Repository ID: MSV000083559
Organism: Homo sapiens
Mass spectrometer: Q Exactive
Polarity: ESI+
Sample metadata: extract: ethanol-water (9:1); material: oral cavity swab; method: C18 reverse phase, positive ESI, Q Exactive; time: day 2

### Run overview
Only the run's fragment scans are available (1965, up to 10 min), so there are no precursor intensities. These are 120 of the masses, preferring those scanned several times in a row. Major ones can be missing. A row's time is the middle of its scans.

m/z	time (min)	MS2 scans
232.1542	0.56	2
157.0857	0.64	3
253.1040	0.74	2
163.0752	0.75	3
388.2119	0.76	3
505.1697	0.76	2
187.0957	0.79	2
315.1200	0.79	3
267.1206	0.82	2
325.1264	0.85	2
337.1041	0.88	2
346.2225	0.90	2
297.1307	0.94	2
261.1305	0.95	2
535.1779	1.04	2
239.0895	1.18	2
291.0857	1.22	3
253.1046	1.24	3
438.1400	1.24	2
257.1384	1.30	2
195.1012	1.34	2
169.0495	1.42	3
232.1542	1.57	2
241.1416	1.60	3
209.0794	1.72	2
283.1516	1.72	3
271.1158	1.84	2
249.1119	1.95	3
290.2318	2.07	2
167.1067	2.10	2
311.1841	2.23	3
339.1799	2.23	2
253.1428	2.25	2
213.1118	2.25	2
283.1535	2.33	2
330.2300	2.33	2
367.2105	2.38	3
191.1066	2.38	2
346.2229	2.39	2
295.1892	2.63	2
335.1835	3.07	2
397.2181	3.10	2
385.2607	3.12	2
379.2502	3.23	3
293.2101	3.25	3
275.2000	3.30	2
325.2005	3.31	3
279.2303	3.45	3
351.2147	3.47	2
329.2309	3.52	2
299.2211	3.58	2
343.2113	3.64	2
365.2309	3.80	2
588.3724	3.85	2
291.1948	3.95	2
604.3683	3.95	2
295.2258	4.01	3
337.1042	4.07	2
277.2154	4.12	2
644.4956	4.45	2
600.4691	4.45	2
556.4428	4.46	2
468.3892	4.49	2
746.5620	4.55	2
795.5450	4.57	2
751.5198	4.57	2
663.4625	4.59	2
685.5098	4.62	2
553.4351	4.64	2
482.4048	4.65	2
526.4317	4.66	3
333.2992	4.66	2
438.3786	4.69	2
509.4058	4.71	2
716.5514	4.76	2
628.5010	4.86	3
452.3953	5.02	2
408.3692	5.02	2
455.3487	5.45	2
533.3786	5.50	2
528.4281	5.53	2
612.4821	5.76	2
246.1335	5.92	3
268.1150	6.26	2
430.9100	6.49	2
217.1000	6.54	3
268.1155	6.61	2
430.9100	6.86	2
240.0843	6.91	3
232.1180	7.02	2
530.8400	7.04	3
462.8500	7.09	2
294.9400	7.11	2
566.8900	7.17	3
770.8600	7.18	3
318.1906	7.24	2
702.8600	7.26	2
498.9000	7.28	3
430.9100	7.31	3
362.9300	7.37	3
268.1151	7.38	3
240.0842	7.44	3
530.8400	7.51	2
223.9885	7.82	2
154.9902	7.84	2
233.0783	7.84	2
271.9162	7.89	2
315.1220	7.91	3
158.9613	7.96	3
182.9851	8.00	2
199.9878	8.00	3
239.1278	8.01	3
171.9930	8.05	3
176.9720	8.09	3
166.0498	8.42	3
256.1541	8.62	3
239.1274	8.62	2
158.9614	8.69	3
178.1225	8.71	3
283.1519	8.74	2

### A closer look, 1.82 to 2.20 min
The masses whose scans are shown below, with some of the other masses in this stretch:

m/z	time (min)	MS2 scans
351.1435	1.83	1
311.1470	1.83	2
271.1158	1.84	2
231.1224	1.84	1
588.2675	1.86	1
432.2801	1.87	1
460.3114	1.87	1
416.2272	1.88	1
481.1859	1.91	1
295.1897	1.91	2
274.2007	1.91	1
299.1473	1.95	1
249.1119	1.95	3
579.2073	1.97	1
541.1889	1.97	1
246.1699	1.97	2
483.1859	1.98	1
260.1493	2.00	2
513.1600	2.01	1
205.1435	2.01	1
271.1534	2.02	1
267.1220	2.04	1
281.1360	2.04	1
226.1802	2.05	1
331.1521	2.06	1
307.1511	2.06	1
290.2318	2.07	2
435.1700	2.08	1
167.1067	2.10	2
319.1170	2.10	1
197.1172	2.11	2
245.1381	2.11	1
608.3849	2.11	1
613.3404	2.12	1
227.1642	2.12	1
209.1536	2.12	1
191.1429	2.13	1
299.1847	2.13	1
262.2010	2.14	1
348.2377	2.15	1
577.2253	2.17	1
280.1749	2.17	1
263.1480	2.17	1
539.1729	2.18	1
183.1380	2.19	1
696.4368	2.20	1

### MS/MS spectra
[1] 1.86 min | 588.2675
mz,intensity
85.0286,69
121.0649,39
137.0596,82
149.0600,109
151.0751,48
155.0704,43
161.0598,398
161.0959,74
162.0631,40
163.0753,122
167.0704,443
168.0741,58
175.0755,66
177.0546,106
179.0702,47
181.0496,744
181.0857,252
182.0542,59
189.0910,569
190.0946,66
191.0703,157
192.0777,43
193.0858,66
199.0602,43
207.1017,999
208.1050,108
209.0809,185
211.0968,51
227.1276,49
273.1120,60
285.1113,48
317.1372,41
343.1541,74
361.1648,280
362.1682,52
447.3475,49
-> Tentative composition C27H42NO13+. Another ion of the same compound would help confirm this. Estimated probability 0.75.
Assigned peaks:
  361.1648 C20H25O6+
  317.1372 C18H21O5+
  285.1113 C17H17O4+
  273.1120 C16H17O4+
  227.1276 C12H19O4+
  211.0968 C11H15O4+
  209.0809 C11H13O4+
  207.1017 C12H15O3+
  199.0602 C9H11O5+
  193.0858 C11H13O3+
  191.0703 C11H11O3+
  189.0910 C12H13O2+
  181.0857 C10H13O3+
  181.0496 C9H9O4+
  179.0702 C10H11O3+
  177.0546 C10H9O3+
  175.0755 C11H11O2+
  167.0704 C9H11O3+
  163.0753 C10H11O2+
  161.0959 C11H13O+
  161.0598 C10H9O2+
  155.0704 C8H11O3+
  151.0751 C9H11O2+
  149.0600 C9H9O2+
  137.0596 C8H9O2+
  85.0286 C4H5O2+

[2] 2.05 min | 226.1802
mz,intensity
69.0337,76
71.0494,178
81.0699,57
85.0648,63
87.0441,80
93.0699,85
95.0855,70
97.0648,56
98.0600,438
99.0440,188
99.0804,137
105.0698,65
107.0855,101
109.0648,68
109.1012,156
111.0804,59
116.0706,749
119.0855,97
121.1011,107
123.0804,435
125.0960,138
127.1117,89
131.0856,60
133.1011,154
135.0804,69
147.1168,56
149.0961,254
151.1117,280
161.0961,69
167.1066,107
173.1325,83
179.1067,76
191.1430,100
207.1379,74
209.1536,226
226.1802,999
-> The ion is C13H24NO2+. Estimated probability 0.96.
Assigned peaks:
  226.1802 C13H24NO2+ (precursor)
  209.1536 C13H21O2+ (NH3 lost)
  191.1430 C13H19O+ (H2O + NH3 lost)
  173.1325 C13H17+ (2 H2O + NH3 lost)
  167.1066 C10H15O2+ (C3H9N lost)
  151.1117 C10H15O+ (C3H9NO lost)
  147.1168 C11H15+
  131.0856 C10H11+
  127.1117 C8H15O+ (C5H9NO lost)
  119.0855 C9H11+
  111.0804 C7H11O+ (C6H13NO lost)
  109.1012 C8H13+ (C5H11NO2 lost)
  109.0648 C7H9O+ (C6H15NO lost)
  107.0855 C8H11+ (C5H13NO2 lost)
  105.0698 C8H9+
  99.0804 C6H11O+ (C7H13NO lost)
  99.0440 C5H7O2+ (C8H17N lost)
  97.0648 C6H9O+ (C7H15NO lost)
  95.0855 C7H11+ (C6H13NO2 lost)
  93.0699 C7H9+ (C6H15NO2 lost)
  87.0441 C4H7O2+ (C9H17N lost)
  85.0648 C5H9O+ (C8H15NO lost)
  81.0699 C6H9+ (C7H15NO2 lost)
  71.0494 C4H7O+ (C9H17NO lost)
  69.0337 C4H5O+ (C9H19NO lost)

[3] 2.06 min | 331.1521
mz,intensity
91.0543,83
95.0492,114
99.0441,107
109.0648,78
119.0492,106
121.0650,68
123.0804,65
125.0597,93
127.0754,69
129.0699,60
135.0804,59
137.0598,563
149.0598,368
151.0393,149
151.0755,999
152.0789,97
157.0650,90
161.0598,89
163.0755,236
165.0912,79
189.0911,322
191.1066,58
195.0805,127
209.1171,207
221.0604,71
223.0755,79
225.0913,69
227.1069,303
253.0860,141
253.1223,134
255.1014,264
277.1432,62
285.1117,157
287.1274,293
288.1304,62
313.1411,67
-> C19H23O5+; most likely C19H22O5 as [M+H]+. No structure assigned. Estimated probability 0.95.
Assigned peaks:
  313.1411 C19H21O4+ (H2O lost)
  287.1274 C17H19O4+ (C2H4O lost)
  285.1117 C17H17O4+ (C2H6O lost)
  277.1432 C16H21O4+ (C3H2O lost)
  255.1014 C16H15O3+ (C3H8O2 lost)
  253.1223 C17H17O2+ (C2H6O3 lost)
  253.0860 C16H13O3+
  227.1069 C15H15O2+ (C4H8O3 lost)
  225.0913 C15H13O2+ (C4H10O3 lost)
  209.1171 C12H17O3+ (C7H6O2 lost)
  195.0805 C14H11O+ (C5H12O4 lost)
  191.1066 C12H15O2+ (C7H8O3 lost)
  189.0911 C12H13O2+ (C7H10O3 lost)
  165.0912 C10H13O2+ (C9H10O3 lost)
  163.0755 C10H11O2+ (C9H12O3 lost)
  161.0598 C10H9O2+ (C9H14O3 lost)
  157.0650 C11H9O+ (C8H14O4 lost)
  151.0755 C9H11O2+ (C10H12O3 lost)
  151.0393 C8H7O3+ (C11H16O2 lost)
  149.0598 C9H9O2+ (C10H14O3 lost)
  137.0598 C8H9O2+ (C11H14O3 lost)
  129.0699 C10H9+
  127.0754 C7H11O2+
  125.0597 C7H9O2+
  121.0650 C8H9O+
  119.0492 C8H7O+
  109.0648 C7H9O+
  99.0441 C5H7O2+
  95.0492 C6H7O+
  91.0543 C7H7+

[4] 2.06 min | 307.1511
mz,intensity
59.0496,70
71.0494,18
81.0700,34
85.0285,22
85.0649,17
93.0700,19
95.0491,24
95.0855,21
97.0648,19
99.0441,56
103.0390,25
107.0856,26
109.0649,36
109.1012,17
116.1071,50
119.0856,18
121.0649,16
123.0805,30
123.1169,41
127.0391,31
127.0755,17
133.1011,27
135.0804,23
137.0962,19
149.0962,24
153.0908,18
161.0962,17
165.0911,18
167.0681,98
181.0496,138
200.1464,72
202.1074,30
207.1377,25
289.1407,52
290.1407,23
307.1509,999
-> C15H24NaO5+; most likely C15H24O5 as [M+Na]+. No structure assigned. Estimated probability 0.92.
Assigned peaks:
  307.1509 C15H24NaO5+ (precursor)
  289.1407 C15H22NaO4+ (H2O lost)
  207.1377 C13H19O2+ (C2H5NaO3 lost)
  181.0496 C9H9O4+
  167.0681 C7H12NaO3+ (C8H12O2 lost)
  165.0911 C10H13O2+ (C5H11NaO3 lost)
  161.0962 C11H13O+
  153.0908 C9H13O2+ (C6H11NaO3 lost)
  137.0962 C9H13O+ (C6H11NaO4 lost)
  127.0755 C7H11O2+ (C8H13NaO3 lost)
  127.0391 C6H7O3+ (C9H17NaO2 lost)
  123.1169 C9H15+ (C6H9NaO5 lost)
  121.0649 C8H9O+ (C7H15NaO4 lost)
  119.0856 C9H11+ (C6H13NaO5 lost)
  109.1012 C8H13+ (C7H11NaO5 lost)
  109.0649 C7H9O+ (C8H15NaO4 lost)
  107.0856 C8H11+
  103.0390 C4H7O3+
  99.0441 C5H7O2+
  97.0648 C6H9O+
  95.0855 C7H11+
  95.0491 C6H7O+
  93.0700 C7H9+
  85.0649 C5H9O+
  85.0285 C4H5O2+
  81.0700 C6H9+
  71.0494 C4H7O+
  59.0496 C3H7O+

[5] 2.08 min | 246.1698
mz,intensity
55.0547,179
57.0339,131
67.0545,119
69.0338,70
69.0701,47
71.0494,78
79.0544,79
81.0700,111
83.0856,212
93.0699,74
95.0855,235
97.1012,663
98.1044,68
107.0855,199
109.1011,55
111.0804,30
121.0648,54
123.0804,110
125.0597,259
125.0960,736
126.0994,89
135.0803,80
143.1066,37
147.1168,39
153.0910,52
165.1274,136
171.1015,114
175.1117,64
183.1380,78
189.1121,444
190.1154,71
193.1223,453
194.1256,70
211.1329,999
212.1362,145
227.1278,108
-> C12H24NO4+; most likely C12H20O4 as [M+NH4]+. No structure assigned. Estimated probability 0.99.
Assigned peaks:
  211.1329 C12H19O3+ (H2O + NH3 lost)
  193.1223 C12H17O2+ (2 H2O + NH3 lost)
  189.1121 C9H17O4+ (C3H7N lost)
  183.1380 C11H19O2+ (CH5NO2 lost)
  175.1117 C12H15O+
  171.1015 C9H15O3+ (C3H9NO lost)
  165.1274 C11H17O+
  153.0910 C9H13O2+
  125.0597 C7H9O2+
  121.0648 C8H9O+
  109.1011 C8H13+ (C4H11NO4 lost)
  107.0855 C8H11+
  97.1012 C7H13+ (C5H11NO4 lost)
  95.0855 C7H11+ (C5H13NO4 lost)
  93.0699 C7H9+
  83.0856 C6H11+ (C6H13NO4 lost)
  81.0700 C6H9+ (C6H15NO4 lost)
  79.0544 C6H7+
  71.0494 C4H7O+ (C8H17NO3 lost)
  69.0701 C5H9+ (C7H15NO4 lost)
  69.0338 C4H5O+ (C8H19NO3 lost)
  67.0545 C5H7+ (C7H17NO4 lost)
  57.0339 C3H5O+ (C9H19NO3 lost)
  55.0547 C4H7+ (C8H17NO4 lost)

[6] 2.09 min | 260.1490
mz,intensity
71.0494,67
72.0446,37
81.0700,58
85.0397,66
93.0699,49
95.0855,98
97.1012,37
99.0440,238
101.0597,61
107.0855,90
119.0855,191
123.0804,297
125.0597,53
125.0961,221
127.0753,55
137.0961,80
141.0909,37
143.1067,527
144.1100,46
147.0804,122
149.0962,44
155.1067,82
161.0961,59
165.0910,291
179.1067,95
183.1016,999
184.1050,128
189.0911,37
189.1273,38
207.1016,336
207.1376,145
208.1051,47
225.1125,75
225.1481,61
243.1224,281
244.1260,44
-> The ion is C12H22NO5+. Estimated probability 1.00.
Assigned peaks:
  243.1224 C12H19O5+ (NH3 lost)
  225.1125 C12H17O4+ (H2O + NH3 lost)
  207.1016 C12H15O3+ (2 H2O + NH3 lost)
  183.1016 C10H15O3+ (C2H7NO2 lost)
  179.1067 C11H15O2+
  165.0910 C10H13O2+
  161.0961 C11H13O+
  155.1067 C9H15O2+ (C3H7NO3 lost)
  147.0804 C10H11O+
  143.1067 C8H15O2+ (C4H7NO3 lost)
  137.0961 C9H13O+ (C3H9NO4 lost)
  127.0753 C7H11O2+ (C5H11NO3 lost)
  125.0597 C7H9O2+ (C5H13NO3 lost)
  119.0855 C9H11+
  107.0855 C8H11+ (C4H11NO5 lost)
  101.0597 C5H9O2+ (C7H13NO3 lost)
  99.0440 C5H7O2+ (C7H15NO3 lost)
  95.0855 C7H11+ (C5H11NO5 lost)
  93.0699 C7H9+ (C5H13NO5 lost)
  81.0700 C6H9+ (C6H13NO5 lost)
  71.0494 C4H7O+ (C8H15NO4 lost)

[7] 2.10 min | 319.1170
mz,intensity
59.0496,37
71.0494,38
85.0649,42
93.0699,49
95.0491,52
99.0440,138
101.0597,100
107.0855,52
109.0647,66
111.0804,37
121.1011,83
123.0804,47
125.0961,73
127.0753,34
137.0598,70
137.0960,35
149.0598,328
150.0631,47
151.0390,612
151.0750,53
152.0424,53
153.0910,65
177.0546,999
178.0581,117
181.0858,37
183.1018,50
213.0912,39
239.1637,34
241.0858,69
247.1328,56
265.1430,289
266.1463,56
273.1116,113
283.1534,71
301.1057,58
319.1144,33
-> C17H19O6+; most likely C17H18O6 as [M+H]+. No structure assigned. Estimated probability 0.93.
Assigned peaks:
  319.1144 C17H19O6+ (precursor)
  301.1057 C17H17O5+ (H2O lost)
  273.1116 C16H17O4+ (CH2O2 lost)
  247.1328 C15H19O3+ (C2O3 lost)
  241.0858 C15H13O3+ (C2H6O3 lost)
  183.1018 C10H15O3+ (C7H4O3 lost)
  177.0546 C10H9O3+ (C7H10O3 lost)
  153.0910 C9H13O2+ (C8H6O4 lost)
  151.0750 C9H11O2+ (C8H8O4 lost)
  151.0390 C8H7O3+ (C9H12O3 lost)
  149.0598 C9H9O2+ (C8H10O4 lost)
  137.0598 C8H9O2+ (C9H10O4 lost)
  109.0647 C7H9O+
  107.0855 C8H11+
  101.0597 C5H9O2+
  99.0440 C5H7O2+
  95.0491 C6H7O+
  93.0699 C7H9+
  85.0649 C5H9O+

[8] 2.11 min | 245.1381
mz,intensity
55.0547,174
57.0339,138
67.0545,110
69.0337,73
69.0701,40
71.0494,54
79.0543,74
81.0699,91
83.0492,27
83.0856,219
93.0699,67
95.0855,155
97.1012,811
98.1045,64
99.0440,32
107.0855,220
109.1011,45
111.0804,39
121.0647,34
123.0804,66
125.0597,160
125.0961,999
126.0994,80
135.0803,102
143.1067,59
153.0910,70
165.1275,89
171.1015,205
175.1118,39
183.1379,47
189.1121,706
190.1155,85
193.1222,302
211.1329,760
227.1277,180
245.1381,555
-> The ion is C12H21O5+. Estimated probability 1.00.
Assigned peaks:
  245.1381 C12H21O5+ (precursor)
  227.1277 C12H19O4+ (H2O lost)
  189.1121 C9H17O4+ (C3H4O lost)
  183.1379 C11H19O2+ (CH2O3 lost)
  171.1015 C9H15O3+ (C3H6O2 lost)
  165.1275 C11H17O+ (CH4O4 lost)
  153.0910 C9H13O2+ (C3H8O3 lost)
  143.1067 C8H15O2+ (C4H6O3 lost)
  125.0597 C7H9O2+ (C5H12O3 lost)
  109.1011 C8H13+ (C4H8O5 lost)
  107.0855 C8H11+ (C4H10O5 lost)
  97.1012 C7H13+ (C5H8O5 lost)
  95.0855 C7H11+ (C5H10O5 lost)
  93.0699 C7H9+ (C5H12O5 lost)
  83.0856 C6H11+ (C6H10O5 lost)
  81.0699 C6H9+ (C6H12O5 lost)
  79.0543 C6H7+ (C6H14O5 lost)
  71.0494 C4H7O+ (C8H14O4 lost)
  69.0701 C5H9+ (C7H12O5 lost)
  69.0337 C4H5O+ (C8H16O4 lost)
  67.0545 C5H7+ (C7H14O5 lost)
  57.0339 C3H5O+ (C9H16O4 lost)
  55.0547 C4H7+ (C8H14O5 lost)

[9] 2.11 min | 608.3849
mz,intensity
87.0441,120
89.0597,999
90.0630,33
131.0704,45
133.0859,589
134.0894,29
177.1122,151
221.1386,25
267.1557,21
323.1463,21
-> Level 3: C26H54O14 | [M+NH4]+ | HO-PEG13-OH or isomer | OCCOCCOCCOCCOCCOCCOCCOCCOCCOCCOCCOCCOCCO.
Assigned peaks:
  221.1386 C10H21O5+
  177.1122 C8H17O4+
  89.0597 C4H9O2+
  87.0441 C4H7O2+

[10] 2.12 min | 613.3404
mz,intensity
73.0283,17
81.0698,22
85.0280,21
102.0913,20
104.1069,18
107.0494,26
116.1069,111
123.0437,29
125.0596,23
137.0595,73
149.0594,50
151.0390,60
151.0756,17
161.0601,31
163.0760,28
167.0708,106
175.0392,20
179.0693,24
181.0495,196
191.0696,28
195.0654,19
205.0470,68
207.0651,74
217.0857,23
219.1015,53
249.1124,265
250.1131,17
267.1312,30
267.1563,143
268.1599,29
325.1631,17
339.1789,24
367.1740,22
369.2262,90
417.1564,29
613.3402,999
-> Comes out with scan 9, and together they fit one molecule, C26H54O14, as [M+NH4]+ there and [M+Na]+ here. [M+Na]+ of C26H54O14: HO-PEG13-OH, OCCOCCOCCOCCOCCOCCOCCOCCOCCOCCOCCOCCOCCO. Estimated probability 0.91. Likely class: Organooxygen compounds. Another ion of the same compound would help confirm this.
Assigned peaks:
  613.3402 C26H54NaO14+ (precursor)
  249.1124 C14H17O4+
  219.1015 C13H15O3+
  217.0857 C13H13O3+
  207.0651 C11H11O4+
  195.0654 C10H11O4+
  191.0696 C11H11O3+
  181.0495 C9H9O4+
  179.0693 C10H11O3+
  175.0392 C10H7O3+
  167.0708 C9H11O3+
  163.0760 C10H11O2+
  161.0601 C10H9O2+
  151.0756 C9H11O2+
  151.0390 C8H7O3+
  149.0594 C9H9O2+
  137.0595 C8H9O2+
  125.0596 C7H9O2+
  123.0437 C7H7O2+
  107.0494 C7H7O+
  85.0280 C4H5O2+
  81.0698 C6H9+
  73.0283 C3H5O2+

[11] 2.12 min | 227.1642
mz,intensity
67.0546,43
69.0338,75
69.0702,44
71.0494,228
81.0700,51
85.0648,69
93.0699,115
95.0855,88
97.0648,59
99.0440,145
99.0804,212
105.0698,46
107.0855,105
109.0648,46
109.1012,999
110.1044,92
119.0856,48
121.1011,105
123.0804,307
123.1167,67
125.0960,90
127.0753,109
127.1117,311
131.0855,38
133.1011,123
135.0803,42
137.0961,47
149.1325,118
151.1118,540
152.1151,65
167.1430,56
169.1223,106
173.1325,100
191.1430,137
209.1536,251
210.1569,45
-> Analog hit: 7-methylidene-10-oxo-4-propan-2-ylundec-5-enoic acid | C=C(C=CC(CCC(=O)O)C(C)C)CCC(C)=O | [M+H]+ | delta -26.0157 | -C2H2. 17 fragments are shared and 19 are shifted. Ion C13H23O3+, neutral C13H22O3. Treat the relationship as a lead only.
Assigned peaks:
  209.1536 C13H21O2+ (H2O lost)
  191.1430 C13H19O+ (2 H2O lost)
  173.1325 C13H17+ (3 H2O lost)
  169.1223 C10H17O2+ (C3H6O lost)
  167.1430 C11H19O+ (C2H4O2 lost)
  151.1118 C10H15O+ (C3H8O2 lost)
  149.1325 C11H17+ (C2H6O3 lost)
  137.0961 C9H13O+ (C4H10O2 lost)
  131.0855 C10H11+
  127.1117 C8H15O+ (C5H8O2 lost)
  127.0753 C7H11O2+ (C6H12O lost)
  123.1167 C9H15+ (C4H8O3 lost)
  119.0856 C9H11+
  109.1012 C8H13+ (C5H10O3 lost)
  109.0648 C7H9O+ (C6H14O2 lost)
  107.0855 C8H11+ (C5H12O3 lost)
  105.0698 C8H9+
  99.0440 C5H7O2+ (C8H16O lost)
  97.0648 C6H9O+ (C7H14O2 lost)
  95.0855 C7H11+ (C6H12O3 lost)
  93.0699 C7H9+ (C6H14O3 lost)
  85.0648 C5H9O+ (C8H14O2 lost)
  81.0700 C6H9+ (C7H14O3 lost)
  71.0494 C4H7O+ (C9H16O2 lost)
  69.0702 C5H9+ (C8H14O3 lost)
  67.0546 C5H7+ (C8H16O3 lost)

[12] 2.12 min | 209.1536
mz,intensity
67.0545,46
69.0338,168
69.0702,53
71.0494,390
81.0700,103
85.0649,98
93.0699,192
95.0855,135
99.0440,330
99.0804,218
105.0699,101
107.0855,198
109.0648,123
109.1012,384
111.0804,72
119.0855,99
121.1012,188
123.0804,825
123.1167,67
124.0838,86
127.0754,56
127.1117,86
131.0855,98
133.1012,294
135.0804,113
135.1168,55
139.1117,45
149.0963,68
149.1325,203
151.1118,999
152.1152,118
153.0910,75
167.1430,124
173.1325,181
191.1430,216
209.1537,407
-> The ion is C13H21O2+. Estimated probability 1.00.
Assigned peaks:
  209.1537 C13H21O2+ (precursor)
  191.1430 C13H19O+ (H2O lost)
  173.1325 C13H17+ (2 H2O lost)
  167.1430 C11H19O+ (C2H2O lost)
  153.0910 C9H13O2+ (C4H8 lost)
  151.1118 C10H15O+ (C3H6O lost)
  149.1325 C11H17+ (C2H4O2 lost)
  139.1117 C9H15O+ (C4H6O lost)
  135.1168 C10H15+ (C3H6O2 lost)
  131.0855 C10H11+
  127.1117 C8H15O+ (C5H6O lost)
  127.0754 C7H11O2+ (C6H10 lost)
  123.1167 C9H15+ (C4H6O2 lost)
  119.0855 C9H11+ (C4H10O2 lost)
  111.0804 C7H11O+ (C6H10O lost)
  109.1012 C8H13+ (C5H8O2 lost)
  109.0648 C7H9O+ (C6H12O lost)
  107.0855 C8H11+ (C5H10O2 lost)
  105.0699 C8H9+ (C5H12O2 lost)
  99.0804 C6H11O+ (C7H10O lost)
  99.0440 C5H7O2+ (C8H14 lost)
  95.0855 C7H11+ (C6H10O2 lost)
  93.0699 C7H9+ (C6H12O2 lost)
  85.0649 C5H9O+ (C8H12O lost)
  81.0700 C6H9+ (C7H12O2 lost)
  71.0494 C4H7O+ (C9H14O lost)
  69.0702 C5H9+ (C8H12O2 lost)
  69.0338 C4H5O+ (C9H16O lost)
  67.0545 C5H7+ (C8H14O2 lost)

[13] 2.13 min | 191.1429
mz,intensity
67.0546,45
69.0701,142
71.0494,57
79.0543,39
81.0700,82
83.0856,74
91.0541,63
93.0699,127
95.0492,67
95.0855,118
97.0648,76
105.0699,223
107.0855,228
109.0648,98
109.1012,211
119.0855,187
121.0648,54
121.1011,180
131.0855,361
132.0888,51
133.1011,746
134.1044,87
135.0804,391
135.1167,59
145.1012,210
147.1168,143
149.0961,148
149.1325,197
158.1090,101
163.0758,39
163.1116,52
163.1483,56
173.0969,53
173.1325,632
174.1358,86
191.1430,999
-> The ion is C13H19O+. Estimated probability 1.00.
Assigned peaks:
  191.1430 C13H19O+ (precursor)
  173.1325 C13H17+ (H2O lost)
  163.1483 C12H19+ (CO lost)
  163.1116 C11H15O+ (C2H4 lost)
  158.1090 C12H14+•
  149.1325 C11H17+ (C2H2O lost)
  147.1168 C11H15+ (C2H4O lost)
  145.1012 C11H13+ (C2H6O lost)
  135.1167 C10H15+ (C3H4O lost)
  131.0855 C10H11+ (C3H8O lost)
  121.0648 C8H9O+ (C5H10 lost)
  119.0855 C9H11+ (C4H8O lost)
  109.1012 C8H13+ (C5H6O lost)
  109.0648 C7H9O+ (C6H10 lost)
  107.0855 C8H11+ (C5H8O lost)
  105.0699 C8H9+ (C5H10O lost)
  97.0648 C6H9O+ (C7H10 lost)
  95.0855 C7H11+ (C6H8O lost)
  95.0492 C6H7O+ (C7H12 lost)
  93.0699 C7H9+ (C6H10O lost)
  91.0541 C7H7+ (C6H12O lost)
  83.0856 C6H11+ (C7H8O lost)
  81.0700 C6H9+ (C7H10O lost)
  79.0543 C6H7+ (C7H12O lost)
  71.0494 C4H7O+ (C9H12 lost)
  69.0701 C5H9+ (C8H10O lost)
  67.0546 C5H7+ (C8H12O lost)

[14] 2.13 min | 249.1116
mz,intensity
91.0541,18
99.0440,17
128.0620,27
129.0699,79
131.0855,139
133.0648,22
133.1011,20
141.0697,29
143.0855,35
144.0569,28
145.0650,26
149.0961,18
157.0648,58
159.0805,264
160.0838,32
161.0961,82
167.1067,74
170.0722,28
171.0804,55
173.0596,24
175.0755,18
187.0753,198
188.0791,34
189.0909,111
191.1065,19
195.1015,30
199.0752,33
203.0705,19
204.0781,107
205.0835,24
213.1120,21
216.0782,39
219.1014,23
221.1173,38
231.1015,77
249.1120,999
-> The ion is C14H17O4+. Estimated probability 1.00.
Assigned peaks:
  249.1120 C14H17O4+ (precursor)
  231.1015 C14H15O3+ (H2O lost)
  221.1173 C13H17O3+ (CO lost)
  219.1014 C13H15O3+ (CH2O lost)
  216.0782 C13H12O3+•
  204.0781 C12H12O3+•
  203.0705 C12H11O3+ (C2H6O lost)
  199.0752 C13H11O2+
  195.1015 C11H15O3+ (C3H2O lost)
  191.1065 C12H15O2+ (C2H2O2 lost)
  189.0909 C12H13O2+ (C2H4O2 lost)
  187.0753 C12H11O2+ (C2H6O2 lost)
  175.0755 C11H11O2+ (C3H6O2 lost)
  173.0596 C11H9O2+ (C3H8O2 lost)
  171.0804 C12H11O+ (C2H6O3 lost)
  170.0722 C12H10O+•
  167.1067 C10H15O2+ (C4H2O2 lost)
  161.0961 C11H13O+ (C3H4O3 lost)
  159.0805 C11H11O+ (C3H6O3 lost)
  157.0648 C11H9O+ (C3H8O3 lost)
  145.0650 C10H9O+ (C4H8O3 lost)
  144.0569 C10H8O+•
  143.0855 C11H11+ (C3H6O4 lost)
  141.0697 C11H9+ (C3H8O4 lost)
  133.0648 C9H9O+ (C5H8O3 lost)
  131.0855 C10H11+ (C4H6O4 lost)
  129.0699 C10H9+ (C4H8O4 lost)
  128.0620 C10H8+•
  99.0440 C5H7O2+ (C9H10O2 lost)
  91.0541 C7H7+ (C7H10O4 lost)

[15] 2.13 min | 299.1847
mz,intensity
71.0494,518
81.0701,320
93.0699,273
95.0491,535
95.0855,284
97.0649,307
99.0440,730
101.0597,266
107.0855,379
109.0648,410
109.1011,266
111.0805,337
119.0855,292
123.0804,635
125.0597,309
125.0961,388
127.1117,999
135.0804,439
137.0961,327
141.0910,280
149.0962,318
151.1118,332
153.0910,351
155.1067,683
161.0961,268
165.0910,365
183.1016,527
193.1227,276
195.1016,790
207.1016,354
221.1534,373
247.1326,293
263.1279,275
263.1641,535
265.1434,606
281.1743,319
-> The ion is C16H27O5+. Another ion of the same compound would help confirm this. Estimated probability 0.96.
Assigned peaks:
  281.1743 C16H25O4+ (H2O lost)
  265.1434 C15H21O4+
  263.1641 C16H23O3+ (2 H2O lost)
  247.1326 C15H19O3+
  221.1534 C14H21O2+ (C2H6O3 lost)
  195.1016 C11H15O3+ (C5H12O2 lost)
  193.1227 C12H17O2+ (C4H10O3 lost)
  183.1016 C10H15O3+ (C6H12O2 lost)
  165.0910 C10H13O2+ (C6H14O3 lost)
  161.0961 C11H13O+
  155.1067 C9H15O2+ (C7H12O3 lost)
  153.0910 C9H13O2+ (C7H14O3 lost)
  151.1118 C10H15O+ (C6H12O4 lost)
  141.0910 C8H13O2+ (C8H14O3 lost)
  137.0961 C9H13O+ (C7H14O4 lost)
  127.1117 C8H15O+ (C8H12O4 lost)
  125.0597 C7H9O2+ (C9H18O3 lost)
  119.0855 C9H11+ (C7H16O5 lost)
  111.0805 C7H11O+ (C9H16O4 lost)
  109.1011 C8H13+ (C8H14O5 lost)
  109.0648 C7H9O+ (C9H18O4 lost)
  107.0855 C8H11+ (C8H16O5 lost)
  101.0597 C5H9O2+ (C11H18O3 lost)
  99.0440 C5H7O2+
  97.0649 C6H9O+
  95.0855 C7H11+
  95.0491 C6H7O+
  93.0699 C7H9+
  81.0701 C6H9+
  71.0494 C4H7O+

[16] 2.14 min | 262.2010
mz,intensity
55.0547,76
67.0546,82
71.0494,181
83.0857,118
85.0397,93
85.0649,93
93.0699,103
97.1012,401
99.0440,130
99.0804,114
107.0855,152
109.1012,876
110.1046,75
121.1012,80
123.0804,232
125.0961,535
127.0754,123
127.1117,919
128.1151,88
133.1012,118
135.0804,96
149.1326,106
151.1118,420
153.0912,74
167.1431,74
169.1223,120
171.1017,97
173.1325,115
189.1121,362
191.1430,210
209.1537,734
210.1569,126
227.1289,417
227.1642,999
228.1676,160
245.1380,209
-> C13H28NO4+; most likely C13H24O4 as [M+NH4]+. No structure assigned. Estimated probability 0.96.
Possible structures for C13H24O4 [M+NH4]+ (probability):
  CC(=O)CCC(O)C1(C)CCC(C(C)(C)O)O1, p=0.11
  something else, p=0.89
Assigned peaks:
  227.1642 C13H23O3+ (H2O + NH3 lost)
  209.1537 C13H21O2+ (2 H2O + NH3 lost)
  191.1430 C13H19O+
  189.1121 C9H17O4+ (C4H11N lost)
  173.1325 C13H17+
  169.1223 C10H17O2+
  167.1431 C11H19O+
  151.1118 C10H15O+
  149.1326 C11H17+
  127.1117 C8H15O+ (C5H13NO3 lost)
  127.0754 C7H11O2+
  109.1012 C8H13+
  107.0855 C8H11+
  99.0804 C6H11O+ (C7H17NO3 lost)
  99.0440 C5H7O2+
  97.1012 C7H13+ (C6H15NO4 lost)
  93.0699 C7H9+
  85.0649 C5H9O+ (C8H19NO3 lost)
  83.0857 C6H11+ (C7H17NO4 lost)
  71.0494 C4H7O+ (C9H21NO3 lost)
  67.0546 C5H7+
  55.0547 C4H7+

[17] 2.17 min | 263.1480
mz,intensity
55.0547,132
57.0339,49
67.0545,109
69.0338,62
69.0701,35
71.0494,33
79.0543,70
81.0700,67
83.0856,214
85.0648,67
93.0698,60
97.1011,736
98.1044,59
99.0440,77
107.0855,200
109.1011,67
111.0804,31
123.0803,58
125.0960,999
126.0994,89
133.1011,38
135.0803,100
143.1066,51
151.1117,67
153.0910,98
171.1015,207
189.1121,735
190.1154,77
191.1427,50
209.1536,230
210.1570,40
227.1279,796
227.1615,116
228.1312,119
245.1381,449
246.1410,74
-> [M+H]+ of C12H22O6. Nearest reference: MG 9:1;O2; the fit is partial.
Assigned peaks:
  245.1381 C12H21O5+ (H2O lost)
  227.1279 C12H19O4+ (2 H2O lost)
  189.1121 C9H17O4+ (C3H6O2 lost)
  171.1015 C9H15O3+ (C3H8O3 lost)
  153.0910 C9H13O2+
  143.1066 C8H15O2+ (C4H8O4 lost)
  111.0804 C7H11O+ (C5H12O5 lost)
  109.1011 C8H13+ (C4H10O6 lost)
  107.0855 C8H11+
  97.1011 C7H13+ (C5H10O6 lost)
  93.0698 C7H9+
  83.0856 C6H11+ (C6H12O6 lost)
  81.0700 C6H9+ (C6H14O6 lost)
  79.0543 C6H7+
  69.0701 C5H9+ (C7H14O6 lost)
  69.0338 C4H5O+ (C8H18O5 lost)
  67.0545 C5H7+ (C7H16O6 lost)
  57.0339 C3H5O+
  55.0547 C4H7+

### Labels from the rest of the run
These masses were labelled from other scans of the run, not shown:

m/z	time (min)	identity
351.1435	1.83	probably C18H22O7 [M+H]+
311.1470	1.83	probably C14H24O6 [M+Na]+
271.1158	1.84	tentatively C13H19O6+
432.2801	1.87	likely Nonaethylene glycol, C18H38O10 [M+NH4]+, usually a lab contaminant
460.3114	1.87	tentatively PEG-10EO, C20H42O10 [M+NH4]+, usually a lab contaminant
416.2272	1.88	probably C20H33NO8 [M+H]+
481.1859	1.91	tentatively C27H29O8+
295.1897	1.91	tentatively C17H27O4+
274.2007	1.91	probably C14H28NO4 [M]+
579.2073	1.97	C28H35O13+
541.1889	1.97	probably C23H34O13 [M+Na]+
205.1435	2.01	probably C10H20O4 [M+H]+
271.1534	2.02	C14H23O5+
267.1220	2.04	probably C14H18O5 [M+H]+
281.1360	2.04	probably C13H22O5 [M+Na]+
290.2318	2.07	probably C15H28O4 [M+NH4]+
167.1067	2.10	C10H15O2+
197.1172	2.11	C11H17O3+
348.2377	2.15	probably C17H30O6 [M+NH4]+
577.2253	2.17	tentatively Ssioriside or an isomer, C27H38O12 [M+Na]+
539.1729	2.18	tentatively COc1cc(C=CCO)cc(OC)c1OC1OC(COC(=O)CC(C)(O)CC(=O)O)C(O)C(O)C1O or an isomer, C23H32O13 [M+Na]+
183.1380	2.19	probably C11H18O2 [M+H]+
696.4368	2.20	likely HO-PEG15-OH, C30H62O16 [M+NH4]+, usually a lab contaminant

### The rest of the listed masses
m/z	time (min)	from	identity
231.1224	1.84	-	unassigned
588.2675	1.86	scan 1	tentatively C27H42NO13+
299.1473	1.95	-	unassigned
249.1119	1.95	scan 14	C14H17O4+
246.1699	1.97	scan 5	probably C12H20O4 [M+NH4]+
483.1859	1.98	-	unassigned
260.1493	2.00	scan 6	C12H22NO5+
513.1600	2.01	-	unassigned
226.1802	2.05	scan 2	C13H24NO2+
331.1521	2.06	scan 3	probably C19H22O5 [M+H]+
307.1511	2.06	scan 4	probably C15H24O5 [M+Na]+
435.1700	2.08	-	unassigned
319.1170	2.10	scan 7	probably C17H18O6 [M+H]+
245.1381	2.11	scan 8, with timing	probably [M+H-H2O]+ of the molecule that gives 263.1480 (tentatively MG 9:1;O2 or an isomer)
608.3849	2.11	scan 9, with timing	probably [M+NH4]+ of the molecule that gives 613.3404 (likely HO-PEG13-OH), usually a lab contaminant
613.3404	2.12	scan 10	likely HO-PEG13-OH, C26H54O14 [M+Na]+, usually a lab contaminant
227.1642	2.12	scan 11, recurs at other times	probably C13H22O3 [M+H]+ (perhaps background, or a peak's tail)
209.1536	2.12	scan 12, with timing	probably [M+H-2H2O]+ of the molecule that gives 262.2010 (C13H24O4)
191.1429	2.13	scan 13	C13H19O+
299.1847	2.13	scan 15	probably C16H27O5+
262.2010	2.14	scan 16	probably C13H24O4 [M+NH4]+
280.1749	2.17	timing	probably [M+NH4]+ of the molecule that gives 263.1480 (tentatively MG 9:1;O2 or an isomer)
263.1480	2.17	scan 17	tentatively MG 9:1;O2 or an isomer, C12H22O6 [M+H]+

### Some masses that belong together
- At 2.12 min, 2 masses probably come from one molecule, likely HO-PEG13-OH (C26H54O14), usually a lab contaminant: 613.3404 [M+Na]+ and 608.3849 [M+NH4]+.
- At 2.14 min, 2 masses probably come from one molecule, C13H24O4: 262.2010 [M+NH4]+ and 209.1536 [M+H-2H2O]+.
- At 2.17 min, 3 masses probably come from one molecule, tentatively MG 9:1;O2 or an isomer (C12H22O6): 263.1480 [M+H]+, 280.1749 [M+NH4]+ and 245.1381 [M+H-H2O]+.